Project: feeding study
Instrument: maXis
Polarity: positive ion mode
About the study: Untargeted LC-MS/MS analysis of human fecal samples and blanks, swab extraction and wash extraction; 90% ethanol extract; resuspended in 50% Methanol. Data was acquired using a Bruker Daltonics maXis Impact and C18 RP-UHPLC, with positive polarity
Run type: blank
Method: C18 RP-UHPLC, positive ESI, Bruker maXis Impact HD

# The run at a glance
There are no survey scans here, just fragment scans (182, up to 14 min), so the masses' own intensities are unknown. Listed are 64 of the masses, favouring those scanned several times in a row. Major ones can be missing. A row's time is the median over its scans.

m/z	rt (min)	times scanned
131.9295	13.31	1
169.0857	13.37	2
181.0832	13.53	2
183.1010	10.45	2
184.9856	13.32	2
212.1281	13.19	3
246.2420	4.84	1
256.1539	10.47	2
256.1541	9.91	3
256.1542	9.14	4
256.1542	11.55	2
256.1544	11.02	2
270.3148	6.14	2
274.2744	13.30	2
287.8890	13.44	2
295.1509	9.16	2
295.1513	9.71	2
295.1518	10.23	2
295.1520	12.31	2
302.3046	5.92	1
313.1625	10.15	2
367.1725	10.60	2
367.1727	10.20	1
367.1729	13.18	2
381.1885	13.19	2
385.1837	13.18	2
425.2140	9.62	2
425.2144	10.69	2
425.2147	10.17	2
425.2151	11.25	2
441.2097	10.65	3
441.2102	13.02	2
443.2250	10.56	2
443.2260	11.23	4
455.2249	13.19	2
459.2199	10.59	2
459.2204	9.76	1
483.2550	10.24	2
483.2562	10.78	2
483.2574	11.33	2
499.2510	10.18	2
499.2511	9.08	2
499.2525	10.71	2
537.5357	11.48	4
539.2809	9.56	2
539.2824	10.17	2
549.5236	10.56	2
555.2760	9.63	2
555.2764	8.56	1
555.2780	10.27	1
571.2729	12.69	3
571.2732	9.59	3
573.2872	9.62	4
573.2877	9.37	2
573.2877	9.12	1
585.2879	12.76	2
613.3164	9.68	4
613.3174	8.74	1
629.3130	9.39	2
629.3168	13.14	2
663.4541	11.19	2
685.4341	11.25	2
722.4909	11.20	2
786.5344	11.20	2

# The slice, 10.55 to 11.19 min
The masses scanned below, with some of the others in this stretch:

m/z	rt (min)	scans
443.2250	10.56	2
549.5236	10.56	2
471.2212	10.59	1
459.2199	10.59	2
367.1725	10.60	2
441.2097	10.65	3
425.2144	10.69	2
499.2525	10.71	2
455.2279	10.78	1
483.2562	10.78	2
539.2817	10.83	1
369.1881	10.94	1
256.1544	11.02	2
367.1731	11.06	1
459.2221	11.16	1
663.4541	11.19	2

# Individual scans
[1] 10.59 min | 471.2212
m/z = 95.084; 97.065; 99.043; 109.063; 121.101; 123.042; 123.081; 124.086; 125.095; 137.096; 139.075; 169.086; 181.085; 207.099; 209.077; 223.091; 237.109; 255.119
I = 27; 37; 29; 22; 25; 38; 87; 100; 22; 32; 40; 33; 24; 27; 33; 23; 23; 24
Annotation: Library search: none. No formula scored well.

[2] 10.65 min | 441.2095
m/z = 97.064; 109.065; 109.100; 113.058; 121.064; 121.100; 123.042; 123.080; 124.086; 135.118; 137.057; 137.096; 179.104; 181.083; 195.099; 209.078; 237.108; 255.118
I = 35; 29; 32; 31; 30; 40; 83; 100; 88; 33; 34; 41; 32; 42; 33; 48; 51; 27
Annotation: C20H34NaO9+; most likely C20H34O9 as [M+Na]+. No structure assigned. This scan alone may not settle the call. Confidence 0.76.
Peaks: 109.065 C7H9O+ | 135.118 C10H15+ | 179.104 C9H16NaO2+

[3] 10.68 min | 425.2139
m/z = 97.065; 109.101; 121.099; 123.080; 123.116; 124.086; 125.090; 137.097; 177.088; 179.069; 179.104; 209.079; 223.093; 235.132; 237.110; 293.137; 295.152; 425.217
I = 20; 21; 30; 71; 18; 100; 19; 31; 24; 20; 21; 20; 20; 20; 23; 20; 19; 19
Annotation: Ion formula probably C20H34NaO8+. This spectrum alone may not be enough to confirm it. Confidence 0.68.
Peaks: 97.065 C6H9O+ | 109.101 C8H13+ | 179.104 C9H16NaO2+ | 293.137 C14H22NaO5+ | 425.217 C20H34NaO8+ (precursor)

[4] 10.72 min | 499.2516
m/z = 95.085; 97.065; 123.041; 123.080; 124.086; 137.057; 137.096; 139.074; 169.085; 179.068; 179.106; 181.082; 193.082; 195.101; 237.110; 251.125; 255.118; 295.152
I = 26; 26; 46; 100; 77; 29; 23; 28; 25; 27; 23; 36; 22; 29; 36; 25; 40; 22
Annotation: Ion formula probably C23H40NaO10+. Confidence 0.56.
Peaks: 95.085 C7H11+ | 97.065 C6H9O+

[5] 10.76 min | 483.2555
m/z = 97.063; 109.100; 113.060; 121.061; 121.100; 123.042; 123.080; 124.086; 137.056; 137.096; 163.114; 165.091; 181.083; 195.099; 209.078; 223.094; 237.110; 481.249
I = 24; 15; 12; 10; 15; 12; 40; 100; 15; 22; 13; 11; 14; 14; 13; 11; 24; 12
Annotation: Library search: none. Formula candidates: C23H40NaO9+, score 0.12.

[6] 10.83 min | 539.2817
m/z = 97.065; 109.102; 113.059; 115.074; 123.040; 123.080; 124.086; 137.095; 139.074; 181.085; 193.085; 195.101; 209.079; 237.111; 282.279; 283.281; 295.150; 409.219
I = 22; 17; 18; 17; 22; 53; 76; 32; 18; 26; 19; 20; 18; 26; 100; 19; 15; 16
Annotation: Ion formula probably C26H44NaO10+. This spectrum alone may not be enough to confirm it. Confidence 0.53.
Peaks: 97.065 C6H9O+ | 109.102 C8H13+ | 113.059 C6H9O2+ | 115.074 C6H11O2+

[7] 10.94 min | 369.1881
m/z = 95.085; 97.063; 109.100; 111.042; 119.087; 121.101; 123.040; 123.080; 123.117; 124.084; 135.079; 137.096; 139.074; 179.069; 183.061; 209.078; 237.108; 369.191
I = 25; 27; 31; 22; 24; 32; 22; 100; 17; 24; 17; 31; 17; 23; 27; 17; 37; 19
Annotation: Ion formula probably C17H30NaO7+. This scan alone may not settle the call. Confidence 0.65.
Peaks: 95.085 C7H11+ | 111.042 C4H8NaO2+ | 119.087 C9H11+ | 123.117 C9H15+ | 369.191 C17H30NaO7+ (precursor)

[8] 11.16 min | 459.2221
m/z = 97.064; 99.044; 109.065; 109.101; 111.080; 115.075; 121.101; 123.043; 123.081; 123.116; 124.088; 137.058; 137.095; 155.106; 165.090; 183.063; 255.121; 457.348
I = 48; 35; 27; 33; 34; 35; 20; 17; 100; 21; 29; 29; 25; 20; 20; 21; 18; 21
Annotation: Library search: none. Formula candidates: C22H35O10+, score 0.33.

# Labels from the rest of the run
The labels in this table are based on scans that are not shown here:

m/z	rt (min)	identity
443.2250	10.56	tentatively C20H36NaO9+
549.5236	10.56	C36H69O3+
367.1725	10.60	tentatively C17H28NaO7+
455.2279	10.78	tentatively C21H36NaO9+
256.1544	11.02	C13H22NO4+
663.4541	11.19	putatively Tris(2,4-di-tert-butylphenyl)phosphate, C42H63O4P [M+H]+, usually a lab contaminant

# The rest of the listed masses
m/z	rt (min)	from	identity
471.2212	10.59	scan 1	not assigned
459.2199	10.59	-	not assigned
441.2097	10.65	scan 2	probably C20H34O9 [M+Na]+
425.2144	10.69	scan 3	tentatively C20H34NaO8+
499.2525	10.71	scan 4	tentatively C23H40NaO10+
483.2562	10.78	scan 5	not assigned
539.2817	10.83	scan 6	tentatively C26H44NaO10+
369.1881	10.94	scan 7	tentatively C17H30NaO7+
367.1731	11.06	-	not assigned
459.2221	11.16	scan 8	not assigned